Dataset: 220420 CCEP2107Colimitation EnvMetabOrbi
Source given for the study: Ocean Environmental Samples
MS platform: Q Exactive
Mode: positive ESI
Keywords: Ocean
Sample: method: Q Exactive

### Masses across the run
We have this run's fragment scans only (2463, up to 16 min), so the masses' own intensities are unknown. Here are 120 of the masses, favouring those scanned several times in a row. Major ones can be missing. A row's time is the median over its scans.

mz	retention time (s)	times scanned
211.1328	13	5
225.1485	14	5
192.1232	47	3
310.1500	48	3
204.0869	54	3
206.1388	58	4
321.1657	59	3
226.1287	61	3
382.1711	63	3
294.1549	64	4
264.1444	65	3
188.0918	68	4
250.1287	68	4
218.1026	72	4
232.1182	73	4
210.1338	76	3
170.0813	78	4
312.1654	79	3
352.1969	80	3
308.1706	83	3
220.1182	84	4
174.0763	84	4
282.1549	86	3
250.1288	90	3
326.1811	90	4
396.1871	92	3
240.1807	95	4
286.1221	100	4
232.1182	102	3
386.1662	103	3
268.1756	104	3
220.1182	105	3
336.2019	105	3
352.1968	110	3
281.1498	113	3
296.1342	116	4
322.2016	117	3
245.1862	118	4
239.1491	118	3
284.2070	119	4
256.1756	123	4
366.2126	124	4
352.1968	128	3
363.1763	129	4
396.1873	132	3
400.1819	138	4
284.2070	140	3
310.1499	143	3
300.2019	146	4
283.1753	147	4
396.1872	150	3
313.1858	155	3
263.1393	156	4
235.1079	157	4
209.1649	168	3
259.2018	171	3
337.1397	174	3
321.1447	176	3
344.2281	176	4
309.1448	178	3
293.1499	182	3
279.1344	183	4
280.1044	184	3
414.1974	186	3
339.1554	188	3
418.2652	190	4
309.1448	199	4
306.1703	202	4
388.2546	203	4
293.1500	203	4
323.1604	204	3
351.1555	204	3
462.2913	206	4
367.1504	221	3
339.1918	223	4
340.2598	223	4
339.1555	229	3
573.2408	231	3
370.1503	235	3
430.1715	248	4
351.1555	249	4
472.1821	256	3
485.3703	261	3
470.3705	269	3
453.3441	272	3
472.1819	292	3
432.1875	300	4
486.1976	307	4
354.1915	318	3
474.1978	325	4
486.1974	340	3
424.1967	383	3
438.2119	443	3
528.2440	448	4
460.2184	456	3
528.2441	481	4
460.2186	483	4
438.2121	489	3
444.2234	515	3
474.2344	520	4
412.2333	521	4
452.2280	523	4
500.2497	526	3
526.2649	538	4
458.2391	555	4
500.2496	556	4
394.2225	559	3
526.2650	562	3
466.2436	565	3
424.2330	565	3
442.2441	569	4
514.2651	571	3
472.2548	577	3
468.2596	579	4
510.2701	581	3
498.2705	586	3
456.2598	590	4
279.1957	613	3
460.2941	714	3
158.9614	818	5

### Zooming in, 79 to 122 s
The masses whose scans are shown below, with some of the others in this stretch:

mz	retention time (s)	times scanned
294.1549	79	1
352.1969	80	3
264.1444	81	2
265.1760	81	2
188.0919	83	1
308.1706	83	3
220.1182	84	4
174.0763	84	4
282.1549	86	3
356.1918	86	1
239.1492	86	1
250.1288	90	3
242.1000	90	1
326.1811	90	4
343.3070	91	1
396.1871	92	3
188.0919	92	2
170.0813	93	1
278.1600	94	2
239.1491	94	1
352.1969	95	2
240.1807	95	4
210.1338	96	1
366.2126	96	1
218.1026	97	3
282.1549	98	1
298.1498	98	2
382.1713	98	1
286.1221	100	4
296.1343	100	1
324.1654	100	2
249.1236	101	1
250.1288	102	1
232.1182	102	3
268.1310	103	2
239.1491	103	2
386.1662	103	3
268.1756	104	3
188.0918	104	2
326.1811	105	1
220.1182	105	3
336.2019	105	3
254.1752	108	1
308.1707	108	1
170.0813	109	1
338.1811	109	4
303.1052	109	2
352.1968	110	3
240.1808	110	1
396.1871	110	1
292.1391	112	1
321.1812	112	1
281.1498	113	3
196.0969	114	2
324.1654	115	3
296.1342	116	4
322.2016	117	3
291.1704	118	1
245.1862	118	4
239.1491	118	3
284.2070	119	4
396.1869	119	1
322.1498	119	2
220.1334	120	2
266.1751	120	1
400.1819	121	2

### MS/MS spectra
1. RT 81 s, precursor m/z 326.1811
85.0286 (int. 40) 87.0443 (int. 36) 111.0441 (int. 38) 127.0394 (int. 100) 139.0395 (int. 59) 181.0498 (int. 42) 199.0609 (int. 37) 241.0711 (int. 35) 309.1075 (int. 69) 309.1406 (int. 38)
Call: Ion formula probably C13H28NO8+. This spectrum alone may not be enough to confirm it.
Fragment ions: m/z 139.0395 C7H7O3+; m/z 127.0394 C6H7O3+; m/z 111.0441 C6H7O2+; m/z 87.0443 C4H7O2+; m/z 85.0286 C4H5O2+

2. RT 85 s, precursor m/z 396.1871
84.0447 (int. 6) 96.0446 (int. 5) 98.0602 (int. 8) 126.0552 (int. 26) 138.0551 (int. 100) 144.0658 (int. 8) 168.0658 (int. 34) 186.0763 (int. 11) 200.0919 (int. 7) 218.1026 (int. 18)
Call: Tentatively COC1OC(C)C(OC2OC(CO)C(O)C(OC)C2NC(C)=O)C(O)C1O or a related isomer (C16H29NO10, [M+H]+).
Fragment ions: m/z 218.1026 C9H16NO5+; m/z 200.0919 C9H14NO4+; m/z 186.0763 C8H12NO4+; m/z 168.0658 C8H10NO3+; m/z 144.0658 C6H10NO3+; m/z 138.0551 C7H8NO2+; m/z 126.0552 C6H8NO2+; m/z 98.0602 C5H8NO+; m/z 96.0446 C5H6NO+; m/z 84.0447 C4H6NO+

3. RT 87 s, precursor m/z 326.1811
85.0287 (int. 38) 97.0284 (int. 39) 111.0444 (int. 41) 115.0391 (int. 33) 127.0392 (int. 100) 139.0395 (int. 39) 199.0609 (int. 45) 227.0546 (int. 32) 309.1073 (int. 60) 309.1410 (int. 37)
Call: Ion formula probably C13H28NO8+. This spectrum alone may not be enough to confirm it.
Fragment ions: m/z 139.0395 C7H7O3+; m/z 127.0392 C6H7O3+; m/z 115.0391 C5H7O3+; m/z 111.0444 C6H7O2+; m/z 97.0284 C5H5O2+; m/z 85.0287 C4H5O2+

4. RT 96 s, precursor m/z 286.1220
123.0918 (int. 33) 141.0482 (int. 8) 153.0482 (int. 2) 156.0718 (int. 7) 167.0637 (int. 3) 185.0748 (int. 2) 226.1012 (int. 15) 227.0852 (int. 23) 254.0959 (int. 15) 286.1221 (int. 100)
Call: Tentative formulas, best first: C12H20N3O3S+ 0.77. If right, neutral C12H19N3O3S, [M+H]+. Assuming C12H20N3O3S+: peaks explained: 254.0959 C11H16N3O2S+, 227.0852 C10H15N2O2S+, 226.1012 C10H16N3OS+, 185.0748 C8H13N2OS+, 167.0637 C8H11N2S+, 153.0482 C7H9N2S+, 141.0482 C6H9N2S+, 123.0918 C7H11N2+. Mass differences fit CH4O to 254.0959, C2H4O2 to 226.1012.

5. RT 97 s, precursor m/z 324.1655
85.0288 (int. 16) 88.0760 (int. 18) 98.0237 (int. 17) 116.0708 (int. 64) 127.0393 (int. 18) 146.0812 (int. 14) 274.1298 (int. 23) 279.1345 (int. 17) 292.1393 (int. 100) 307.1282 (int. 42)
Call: Ion formula probably C13H26NO8+. This spectrum alone may not be enough to confirm it.
Fragment ions: m/z 292.1393 C12H22NO7+ loss of CH4O; m/z 146.0812 C6H12NO3+; m/z 127.0393 C6H7O3+; m/z 116.0708 C5H10NO2+; m/z 98.0237 C4H4NO2+; m/z 88.0760 C4H10NO+; m/z 85.0288 C4H5O2+

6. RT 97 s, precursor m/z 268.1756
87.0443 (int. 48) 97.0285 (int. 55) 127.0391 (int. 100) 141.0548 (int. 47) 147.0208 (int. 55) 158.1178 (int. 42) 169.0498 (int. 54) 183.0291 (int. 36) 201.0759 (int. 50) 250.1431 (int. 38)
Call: Ion formula probably C11H26NO6+. This spectrum alone may not be enough to confirm it.

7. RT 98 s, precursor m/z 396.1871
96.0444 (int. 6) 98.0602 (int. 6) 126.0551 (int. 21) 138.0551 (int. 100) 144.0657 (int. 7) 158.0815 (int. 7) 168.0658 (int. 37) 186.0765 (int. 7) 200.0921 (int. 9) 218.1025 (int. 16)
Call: Tentatively COC1OC(C)C(OC2OC(CO)C(O)C(OC)C2NC(C)=O)C(O)C1O or a related isomer (C16H29NO10, [M+H]+). Likely class: Organooxygen compounds.
Fragment ions: m/z 218.1025 C9H16NO5+; m/z 200.0921 C9H14NO4+; m/z 186.0765 C8H12NO4+; m/z 168.0658 C8H10NO3+; m/z 158.0815 C7H12NO3+; m/z 144.0657 C6H10NO3+; m/z 138.0551 C7H8NO2+; m/z 126.0551 C6H8NO2+; m/z 98.0602 C5H8NO+; m/z 96.0444 C5H6NO+

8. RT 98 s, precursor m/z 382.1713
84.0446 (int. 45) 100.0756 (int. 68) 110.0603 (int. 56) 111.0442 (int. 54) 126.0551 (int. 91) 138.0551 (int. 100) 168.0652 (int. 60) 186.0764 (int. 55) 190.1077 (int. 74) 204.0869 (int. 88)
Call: Fragments with one fitting formula: 168.0652 C8H10NO3+, 138.0551 C7H8NO2+, 126.0551 C6H8NO2+, 111.0442 C6H7O2+, 110.0603 C6H8NO+, 100.0756 C5H10NO+, 84.0446 C4H6NO+.

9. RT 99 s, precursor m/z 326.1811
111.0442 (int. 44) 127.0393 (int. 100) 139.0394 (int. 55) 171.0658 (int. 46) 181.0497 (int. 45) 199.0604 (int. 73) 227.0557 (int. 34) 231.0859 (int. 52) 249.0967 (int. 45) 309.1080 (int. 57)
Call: Ion formula probably C13H28NO8+. This spectrum alone may not be enough to confirm it.
Fragment ions: m/z 249.0967 C10H17O7+; m/z 231.0859 C10H15O6+; m/z 171.0658 C8H11O4+; m/z 139.0394 C7H7O3+; m/z 127.0393 C6H7O3+; m/z 111.0442 C6H7O2+

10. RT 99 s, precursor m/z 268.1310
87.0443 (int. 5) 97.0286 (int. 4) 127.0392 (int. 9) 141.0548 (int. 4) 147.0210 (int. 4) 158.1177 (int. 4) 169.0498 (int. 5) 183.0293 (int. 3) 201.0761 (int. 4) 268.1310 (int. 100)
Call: Tentative formulas, best first: C10H23NO5P+ 0.63. Assuming C10H23NO5P+: fragments: 158.1177 C8H16NO2+, 147.0210 C5H8O3P+, 97.0286 C5H5O2+, 87.0443 C4H7O2+.

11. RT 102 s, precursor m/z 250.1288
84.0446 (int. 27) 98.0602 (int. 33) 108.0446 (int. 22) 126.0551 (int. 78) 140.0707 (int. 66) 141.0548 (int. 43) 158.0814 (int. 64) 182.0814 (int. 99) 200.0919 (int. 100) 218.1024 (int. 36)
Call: Ion C10H20NO6+, likely [M+H]+ of C10H19NO6; structure open. Likely class: Organooxygen compounds.
Fragment ions: m/z 218.1024 C9H16NO5+ loss of CH4O; m/z 200.0919 C9H14NO4+; m/z 182.0814 C9H12NO3+; m/z 158.0814 C7H12NO3+ loss of C3H8O3; m/z 141.0548 C7H9O3+; m/z 140.0707 C7H10NO2+; m/z 126.0551 C6H8NO2+; m/z 108.0446 C6H6NO+; m/z 98.0602 C5H8NO+; m/z 84.0446 C4H6NO+

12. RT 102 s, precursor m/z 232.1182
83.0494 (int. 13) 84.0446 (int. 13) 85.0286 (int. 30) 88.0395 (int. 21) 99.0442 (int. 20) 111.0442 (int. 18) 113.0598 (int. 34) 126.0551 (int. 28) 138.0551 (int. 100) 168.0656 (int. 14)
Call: Appears at about the same time as scan 11, and the two masses fit one molecule, C10H19NO6, as [M+H]+ there and [M+H-H2O]+ here. The ion is then C10H18NO5+.
Fragment ions: m/z 168.0656 C8H10NO3+; m/z 138.0551 C7H8NO2+; m/z 126.0551 C6H8NO2+; m/z 113.0598 C6H9O2+; m/z 111.0442 C6H7O2+; m/z 99.0442 C5H7O2+; m/z 88.0395 C3H6NO2+; m/z 85.0286 C4H5O2+; m/z 84.0446 C4H6NO+; m/z 83.0494 C5H7O+

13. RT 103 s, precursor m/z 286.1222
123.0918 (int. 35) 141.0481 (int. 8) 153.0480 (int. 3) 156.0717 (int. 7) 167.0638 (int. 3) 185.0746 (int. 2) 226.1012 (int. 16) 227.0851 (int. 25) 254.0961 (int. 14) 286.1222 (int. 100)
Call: Tentative formulas, best first: C12H20N3O3S+ 0.73. If right, neutral C12H19N3O3S, [M+H]+. Assuming C12H20N3O3S+: peaks explained: 254.0961 C11H16N3O2S+, 227.0851 C10H15N2O2S+, 226.1012 C10H16N3OS+, 185.0746 C8H13N2OS+, 167.0638 C8H11N2S+, 153.0480 C7H9N2S+, 141.0481 C6H9N2S+, 123.0918 C7H11N2+. Mass differences fit CH4O to 254.0961, C2H4O2 to 226.1012.

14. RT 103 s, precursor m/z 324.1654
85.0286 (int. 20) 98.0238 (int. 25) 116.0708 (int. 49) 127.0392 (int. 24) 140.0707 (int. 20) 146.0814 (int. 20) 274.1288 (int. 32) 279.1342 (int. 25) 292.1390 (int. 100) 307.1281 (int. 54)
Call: Ion formula probably C13H26NO8+. This spectrum alone may not be enough to confirm it.
Fragment ions: m/z 292.1390 C12H22NO7+ loss of CH4O; m/z 274.1288 C12H20NO6+; m/z 146.0814 C6H12NO3+; m/z 140.0707 C7H10NO2+; m/z 127.0392 C6H7O3+; m/z 116.0708 C5H10NO2+; m/z 98.0238 C4H4NO2+; m/z 85.0286 C4H5O2+

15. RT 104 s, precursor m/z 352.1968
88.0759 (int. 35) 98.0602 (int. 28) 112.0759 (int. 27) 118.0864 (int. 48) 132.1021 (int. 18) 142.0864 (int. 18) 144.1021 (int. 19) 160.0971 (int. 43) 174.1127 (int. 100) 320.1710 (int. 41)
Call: Tentative formulas, best first: C15H30NO8+ 0.87. Assuming C15H30NO8+: fragment formulas: 320.1710 C14H26NO7+, 174.1127 C8H16NO3+, 160.0971 C7H14NO3+. Mass differences fit CH4O to 320.1710.

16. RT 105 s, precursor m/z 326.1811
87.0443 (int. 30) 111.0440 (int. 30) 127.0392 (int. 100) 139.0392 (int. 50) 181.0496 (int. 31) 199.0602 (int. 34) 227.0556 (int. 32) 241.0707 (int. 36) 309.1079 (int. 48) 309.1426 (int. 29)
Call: Ion formula probably C13H28NO8+. This spectrum alone may not be enough to confirm it.
Fragment ions: m/z 139.0392 C7H7O3+; m/z 127.0392 C6H7O3+; m/z 111.0440 C6H7O2+; m/z 87.0443 C4H7O2+

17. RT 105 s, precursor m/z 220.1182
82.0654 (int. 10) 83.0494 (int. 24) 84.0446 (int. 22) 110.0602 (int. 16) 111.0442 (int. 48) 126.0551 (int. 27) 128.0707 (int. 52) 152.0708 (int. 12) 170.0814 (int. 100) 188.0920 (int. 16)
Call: Ion formula C9H18NO5+; adduct and structure open. Likely class: Organooxygen compounds.
Fragment ions: m/z 188.0920 C8H14NO4+ loss of CH4O; m/z 170.0814 C8H12NO3+; m/z 152.0708 C8H10NO2+; m/z 128.0707 C6H10NO2+ loss of C3H8O3; m/z 126.0551 C6H8NO2+; m/z 111.0442 C6H7O2+; m/z 110.0602 C6H8NO+; m/z 84.0446 C4H6NO+; m/z 83.0494 C5H7O+; m/z 82.0654 C5H8N+

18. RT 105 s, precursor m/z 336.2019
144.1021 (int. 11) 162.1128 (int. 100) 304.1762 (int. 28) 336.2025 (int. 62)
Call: Ion formula probably C15H30NO7+.
Fragment ions: m/z 336.2025 precursor; m/z 304.1762 C14H26NO6+ loss of CH4O; m/z 162.1128 C7H16NO3+; m/z 144.1021 C7H14NO2+

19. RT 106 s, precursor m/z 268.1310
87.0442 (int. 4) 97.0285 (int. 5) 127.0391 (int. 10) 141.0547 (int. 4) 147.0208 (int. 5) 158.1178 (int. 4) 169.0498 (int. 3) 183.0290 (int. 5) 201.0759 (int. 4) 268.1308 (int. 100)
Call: Tentative formulas, best first: C10H23NO5P+ 0.47; C12H23KNO3+ 0.08. Fragments with one fitting formula: 169.0498 C8H9O4+, 158.1178 C8H16NO2+, 141.0547 C7H9O3+, 127.0391 C6H7O3+, 97.0285 C5H5O2+, 87.0442 C4H7O2+.

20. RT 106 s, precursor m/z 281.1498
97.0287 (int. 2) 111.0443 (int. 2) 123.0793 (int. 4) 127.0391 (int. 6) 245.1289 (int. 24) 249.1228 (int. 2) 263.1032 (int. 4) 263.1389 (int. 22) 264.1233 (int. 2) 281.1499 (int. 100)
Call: Ion formula C14H21N2O4+; adduct and structure open.
Fragment ions: m/z 281.1499 precursor; m/z 264.1233 C14H18NO4+ loss of NH3; m/z 263.1389 C14H19N2O3+ loss of H2O; m/z 249.1228 C13H17N2O3+ loss of CH4O; m/z 245.1289 C14H17N2O2+ loss of 2 H2O; m/z 127.0391 C6H7O3+; m/z 111.0443 C6H7O2+; m/z 97.0287 C5H5O2+

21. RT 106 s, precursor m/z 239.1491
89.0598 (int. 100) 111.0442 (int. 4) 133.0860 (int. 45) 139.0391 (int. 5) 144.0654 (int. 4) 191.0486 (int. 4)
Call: Likely pentaethylene glycol, OCCOCCOCCOCCOCCO (C10H22O6, [M+H]+). Likely class: Organooxygen compounds.
Fragment ions: m/z 133.0860 C6H13O3+ from *CCOCCOCCO; m/z 111.0442 C6H7O2+; m/z 89.0598 C4H9O2+ from *CCOCCO
Ranked candidates for C10H22O6 [M+H]+: pentaethylene glycol, OCCOCCOCCOCCOCCO: 83%; none of these: 17%

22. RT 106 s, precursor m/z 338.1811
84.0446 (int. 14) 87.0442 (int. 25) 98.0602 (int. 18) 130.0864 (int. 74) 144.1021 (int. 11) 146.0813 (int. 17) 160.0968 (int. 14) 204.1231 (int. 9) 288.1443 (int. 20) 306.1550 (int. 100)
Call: Ion C14H28NO8+, likely [M+H]+ of C14H27NO8; structure open. Likely class: Organooxygen compounds.
Fragment ions: m/z 306.1550 C13H24NO7+ loss of CH4O; m/z 288.1443 C13H22NO6+; m/z 204.1231 C9H18NO4+; m/z 160.0968 C7H14NO3+; m/z 146.0813 C6H12NO3+; m/z 144.1021 C7H14NO2+; m/z 130.0864 C6H12NO2+; m/z 98.0602 C5H8NO+; m/z 87.0442 C4H7O2+; m/z 84.0446 C4H6NO+

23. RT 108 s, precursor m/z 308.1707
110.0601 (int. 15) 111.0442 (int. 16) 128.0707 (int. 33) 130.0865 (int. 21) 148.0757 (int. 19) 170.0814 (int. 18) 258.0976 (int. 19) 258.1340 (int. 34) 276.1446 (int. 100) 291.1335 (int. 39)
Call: Mass differences fit CH4O to 276.1446. Fragments with one fitting formula: 130.0865 C6H12NO2+, 128.0707 C6H10NO2+.

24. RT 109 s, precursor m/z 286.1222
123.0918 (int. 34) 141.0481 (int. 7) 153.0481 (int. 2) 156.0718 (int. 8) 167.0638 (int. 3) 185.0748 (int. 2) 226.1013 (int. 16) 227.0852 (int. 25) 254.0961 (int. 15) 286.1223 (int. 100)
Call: Best formula C12H19N3O3S as [M+H]+; not identified further.
Fragment ions: m/z 286.1223 precursor; m/z 254.0961 C11H16N3O2S+ loss of CH4O; m/z 227.0852 C10H15N2O2S+ loss of C2H5NO; m/z 226.1013 C10H16N3OS+ loss of C2H4O2; m/z 185.0748 C8H13N2OS+; m/z 167.0638 C8H11N2S+; m/z 153.0481 C7H9N2S+; m/z 141.0481 C6H9N2S+; m/z 123.0918 C7H11N2+

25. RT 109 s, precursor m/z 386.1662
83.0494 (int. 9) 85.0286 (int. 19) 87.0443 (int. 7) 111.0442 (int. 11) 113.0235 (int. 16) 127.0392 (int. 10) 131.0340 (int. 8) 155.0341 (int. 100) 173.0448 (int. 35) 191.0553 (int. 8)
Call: Ion C14H28NO11+, likely [M+NH4]+ of C14H24O11; structure open. Likely class: Organooxygen compounds.
Fragment ions: m/z 191.0553 C7H11O6+; m/z 173.0448 C7H9O5+; m/z 155.0341 C7H7O4+; m/z 131.0340 C5H7O4+; m/z 127.0392 C6H7O3+; m/z 113.0235 C5H5O3+; m/z 111.0442 C6H7O2+; m/z 87.0443 C4H7O2+; m/z 85.0286 C4H5O2+; m/z 83.0494 C5H7O+

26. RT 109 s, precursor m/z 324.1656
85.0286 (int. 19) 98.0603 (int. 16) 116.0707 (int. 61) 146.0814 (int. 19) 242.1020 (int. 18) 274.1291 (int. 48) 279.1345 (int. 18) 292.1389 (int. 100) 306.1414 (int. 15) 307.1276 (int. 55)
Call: Ion formula probably C13H26NO8+.
Fragment ions: m/z 292.1389 C12H22NO7+ loss of CH4O; m/z 274.1291 C12H20NO6+; m/z 242.1020 C11H16NO5+; m/z 146.0814 C6H12NO3+; m/z 116.0707 C5H10NO2+; m/z 98.0603 C5H8NO+; m/z 85.0286 C4H5O2+

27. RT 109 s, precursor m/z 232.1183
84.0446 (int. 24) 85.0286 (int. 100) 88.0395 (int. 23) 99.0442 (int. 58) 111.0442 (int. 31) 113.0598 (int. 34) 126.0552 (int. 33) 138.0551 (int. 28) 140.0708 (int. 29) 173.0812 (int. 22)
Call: Elutes with scan 11, and together they fit one molecule, C10H19NO6, as [M+H]+ there and [M+H-H2O]+ here. So this ion is probably C10H18NO5+.
Fragment ions: m/z 173.0812 C8H13O4+ loss of C2H5NO; m/z 140.0708 C7H10NO2+ loss of C3H8O3; m/z 138.0551 C7H8NO2+; m/z 126.0552 C6H8NO2+; m/z 113.0598 C6H9O2+; m/z 111.0442 C6H7O2+; m/z 99.0442 C5H7O2+; m/z 88.0395 C3H6NO2+; m/z 85.0286 C4H5O2+; m/z 84.0446 C4H6NO+

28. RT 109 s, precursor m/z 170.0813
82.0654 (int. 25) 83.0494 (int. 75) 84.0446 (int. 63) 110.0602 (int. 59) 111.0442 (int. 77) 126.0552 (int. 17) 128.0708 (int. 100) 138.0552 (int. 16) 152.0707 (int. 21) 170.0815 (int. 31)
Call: Ion formula C8H12NO3+; adduct and structure open. Possibly formed in the source.
Fragment ions: m/z 170.0815 precursor; m/z 152.0707 C8H10NO2+ loss of H2O; m/z 138.0552 C7H8NO2+ loss of CH4O; m/z 128.0708 C6H10NO2+ loss of C2H2O; m/z 126.0552 C6H8NO2+ loss of C2H4O; m/z 111.0442 C6H7O2+ loss of C2H5NO; m/z 110.0602 C6H8NO+ loss of C2H4O2; m/z 84.0446 C4H6NO+ loss of C4H6O2; m/z 83.0494 C5H7O+ loss of C3H5NO2; m/z 82.0654 C5H8N+ loss of C3H4O3

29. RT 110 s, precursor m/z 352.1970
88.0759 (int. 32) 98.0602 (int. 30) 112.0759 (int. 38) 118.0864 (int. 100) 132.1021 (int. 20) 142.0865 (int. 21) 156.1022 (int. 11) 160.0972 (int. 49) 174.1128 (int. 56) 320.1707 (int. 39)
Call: Tentative formulas, best first: C15H30NO8+ 0.88. Assuming C15H30NO8+: assigned ions: 320.1707 C14H26NO7+, 174.1128 C8H16NO3+, 160.0972 C7H14NO3+, 156.1022 C8H14NO2+. Mass differences fit CH4O to 320.1707.

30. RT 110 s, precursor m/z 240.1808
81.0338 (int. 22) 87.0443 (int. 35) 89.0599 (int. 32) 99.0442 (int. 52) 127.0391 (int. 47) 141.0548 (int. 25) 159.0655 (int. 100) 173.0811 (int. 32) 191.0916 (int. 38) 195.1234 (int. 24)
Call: Ion formula C10H26NO5+; adduct and structure open. A better scan would help confirm this.

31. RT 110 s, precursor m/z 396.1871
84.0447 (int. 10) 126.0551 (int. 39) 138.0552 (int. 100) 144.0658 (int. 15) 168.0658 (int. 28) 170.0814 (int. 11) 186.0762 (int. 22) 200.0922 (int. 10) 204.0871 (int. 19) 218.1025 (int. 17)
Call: Tentatively COC1OC(C)C(OC2OC(CO)C(O)C(OC)C2NC(C)=O)C(O)C1O or a related isomer (C16H29NO10, [M+H]+).
Fragment ions: m/z 218.1025 C9H16NO5+; m/z 204.0871 C8H14NO5+; m/z 200.0922 C9H14NO4+; m/z 186.0762 C8H12NO4+; m/z 170.0814 C8H12NO3+; m/z 168.0658 C8H10NO3+; m/z 144.0658 C6H10NO3+; m/z 138.0552 C7H8NO2+; m/z 126.0551 C6H8NO2+; m/z 84.0447 C4H6NO+

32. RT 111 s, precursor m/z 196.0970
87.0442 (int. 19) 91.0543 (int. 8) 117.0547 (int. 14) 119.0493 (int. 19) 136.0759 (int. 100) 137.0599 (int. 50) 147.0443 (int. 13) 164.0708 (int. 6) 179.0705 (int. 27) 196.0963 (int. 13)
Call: Level 3: C10H13NO3 | [M+H]+ | Tyrosine methyl ester or isomer | COC(=O)C(N)Cc1ccc(O)cc1.
Fragment ions: m/z 196.0963 precursor; m/z 179.0705 C10H11O3+ loss of NH3; m/z 147.0443 C9H7O2+; m/z 137.0599 C8H9O2+ loss of C2H5NO; m/z 136.0759 C8H10NO+ loss of C2H4O2; m/z 119.0493 C8H7O+ loss of C2H7NO2; m/z 91.0543 C7H7+

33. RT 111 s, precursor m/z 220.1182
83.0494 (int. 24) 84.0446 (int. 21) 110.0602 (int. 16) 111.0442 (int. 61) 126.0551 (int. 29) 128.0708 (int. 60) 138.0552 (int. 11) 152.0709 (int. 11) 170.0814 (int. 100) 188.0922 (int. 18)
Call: Ion formula C9H18NO5+; adduct and structure open. Likely class: Organooxygen compounds.
Fragment ions: m/z 188.0922 C8H14NO4+ loss of CH4O; m/z 170.0814 C8H12NO3+; m/z 152.0709 C8H10NO2+; m/z 138.0552 C7H8NO2+; m/z 128.0708 C6H10NO2+ loss of C3H8O3; m/z 126.0551 C6H8NO2+; m/z 111.0442 C6H7O2+; m/z 110.0602 C6H8NO+; m/z 84.0446 C4H6NO+; m/z 83.0494 C5H7O+

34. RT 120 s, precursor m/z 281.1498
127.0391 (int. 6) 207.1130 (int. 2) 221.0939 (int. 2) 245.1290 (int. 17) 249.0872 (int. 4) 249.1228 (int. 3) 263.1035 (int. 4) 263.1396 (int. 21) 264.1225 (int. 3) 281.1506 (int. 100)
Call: Ion formula C14H21N2O4+; adduct and structure open.
Fragment ions: m/z 281.1506 precursor; m/z 264.1225 C14H18NO4+ loss of NH3; m/z 263.1396 C14H19N2O3+ loss of H2O; m/z 249.1228 C13H17N2O3+ loss of CH4O; m/z 245.1290 C14H17N2O2+ loss of 2 H2O; m/z 207.1130 C11H15N2O2+ loss of C3H6O2; m/z 127.0391 C6H7O3+

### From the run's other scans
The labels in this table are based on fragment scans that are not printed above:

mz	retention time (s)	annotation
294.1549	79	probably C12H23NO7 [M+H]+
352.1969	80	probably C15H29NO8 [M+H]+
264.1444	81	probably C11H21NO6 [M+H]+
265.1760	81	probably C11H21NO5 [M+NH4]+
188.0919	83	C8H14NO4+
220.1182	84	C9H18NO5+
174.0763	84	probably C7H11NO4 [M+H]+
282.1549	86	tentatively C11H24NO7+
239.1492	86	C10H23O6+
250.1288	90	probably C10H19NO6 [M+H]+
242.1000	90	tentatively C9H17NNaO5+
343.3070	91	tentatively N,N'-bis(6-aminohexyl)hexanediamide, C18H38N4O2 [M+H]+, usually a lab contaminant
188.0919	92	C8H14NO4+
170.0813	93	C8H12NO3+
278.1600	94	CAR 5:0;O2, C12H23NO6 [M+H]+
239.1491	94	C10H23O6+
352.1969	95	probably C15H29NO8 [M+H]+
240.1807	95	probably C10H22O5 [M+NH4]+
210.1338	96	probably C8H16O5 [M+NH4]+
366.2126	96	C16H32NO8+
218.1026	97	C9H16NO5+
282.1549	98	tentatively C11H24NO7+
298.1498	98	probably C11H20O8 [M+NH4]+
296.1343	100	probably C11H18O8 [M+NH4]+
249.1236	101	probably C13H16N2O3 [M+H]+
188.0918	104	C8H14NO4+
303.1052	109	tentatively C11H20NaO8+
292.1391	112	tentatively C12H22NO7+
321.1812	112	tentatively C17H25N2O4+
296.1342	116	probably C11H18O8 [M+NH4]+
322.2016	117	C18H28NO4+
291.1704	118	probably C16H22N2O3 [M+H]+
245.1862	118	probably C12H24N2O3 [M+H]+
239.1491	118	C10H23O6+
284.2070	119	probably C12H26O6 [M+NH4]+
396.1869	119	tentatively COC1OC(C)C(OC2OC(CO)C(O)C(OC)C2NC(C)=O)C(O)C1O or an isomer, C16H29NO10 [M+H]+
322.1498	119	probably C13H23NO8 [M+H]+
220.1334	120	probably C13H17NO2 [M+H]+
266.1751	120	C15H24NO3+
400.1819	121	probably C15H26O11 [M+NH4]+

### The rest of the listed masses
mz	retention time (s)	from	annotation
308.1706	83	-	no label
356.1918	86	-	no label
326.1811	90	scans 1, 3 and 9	tentatively C13H28NO8+
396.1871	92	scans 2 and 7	tentatively COC1OC(C)C(OC2OC(CO)C(O)C(OC)C2NC(C)=O)C(O)C1O or an isomer, C16H29NO10 [M+H]+
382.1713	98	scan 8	no label
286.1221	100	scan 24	probably C12H19N3O3S [M+H]+
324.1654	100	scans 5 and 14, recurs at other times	tentatively C13H26NO8+ (perhaps background, or a peak's tail)
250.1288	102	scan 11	probably C10H19NO6 [M+H]+
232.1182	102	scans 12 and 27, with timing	probably [M+H-H2O]+ of the molecule that gives 250.1288 (C10H19NO6)
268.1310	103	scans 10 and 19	no label
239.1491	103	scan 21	likely pentaethylene glycol, C10H22O6 [M+H]+, usually a lab contaminant
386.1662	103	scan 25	probably C14H24O11 [M+NH4]+
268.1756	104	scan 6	tentatively C11H26NO6+
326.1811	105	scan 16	tentatively C13H28NO8+
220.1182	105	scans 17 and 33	C9H18NO5+
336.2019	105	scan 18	tentatively C15H30NO7+
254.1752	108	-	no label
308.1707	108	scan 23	no label
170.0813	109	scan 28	C8H12NO3+
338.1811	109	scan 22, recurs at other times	probably C14H27NO8 [M+H]+ (perhaps background, or a peak's tail)
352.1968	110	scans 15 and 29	no label
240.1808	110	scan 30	probably C10H26NO5+
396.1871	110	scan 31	tentatively COC1OC(C)C(OC2OC(CO)C(O)C(OC)C2NC(C)=O)C(O)C1O or an isomer, C16H29NO10 [M+H]+
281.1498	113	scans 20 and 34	C14H21N2O4+
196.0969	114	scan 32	tentatively Tyrosine methyl ester or an isomer, C10H13NO3 [M+H]+
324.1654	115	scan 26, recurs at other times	tentatively C13H26NO8+ (perhaps background, or a peak's tail)

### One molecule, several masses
- At 102 s, 2 masses probably come from one molecule, C10H19NO6: 250.1288 [M+H]+ and 232.1182 [M+H-H2O]+.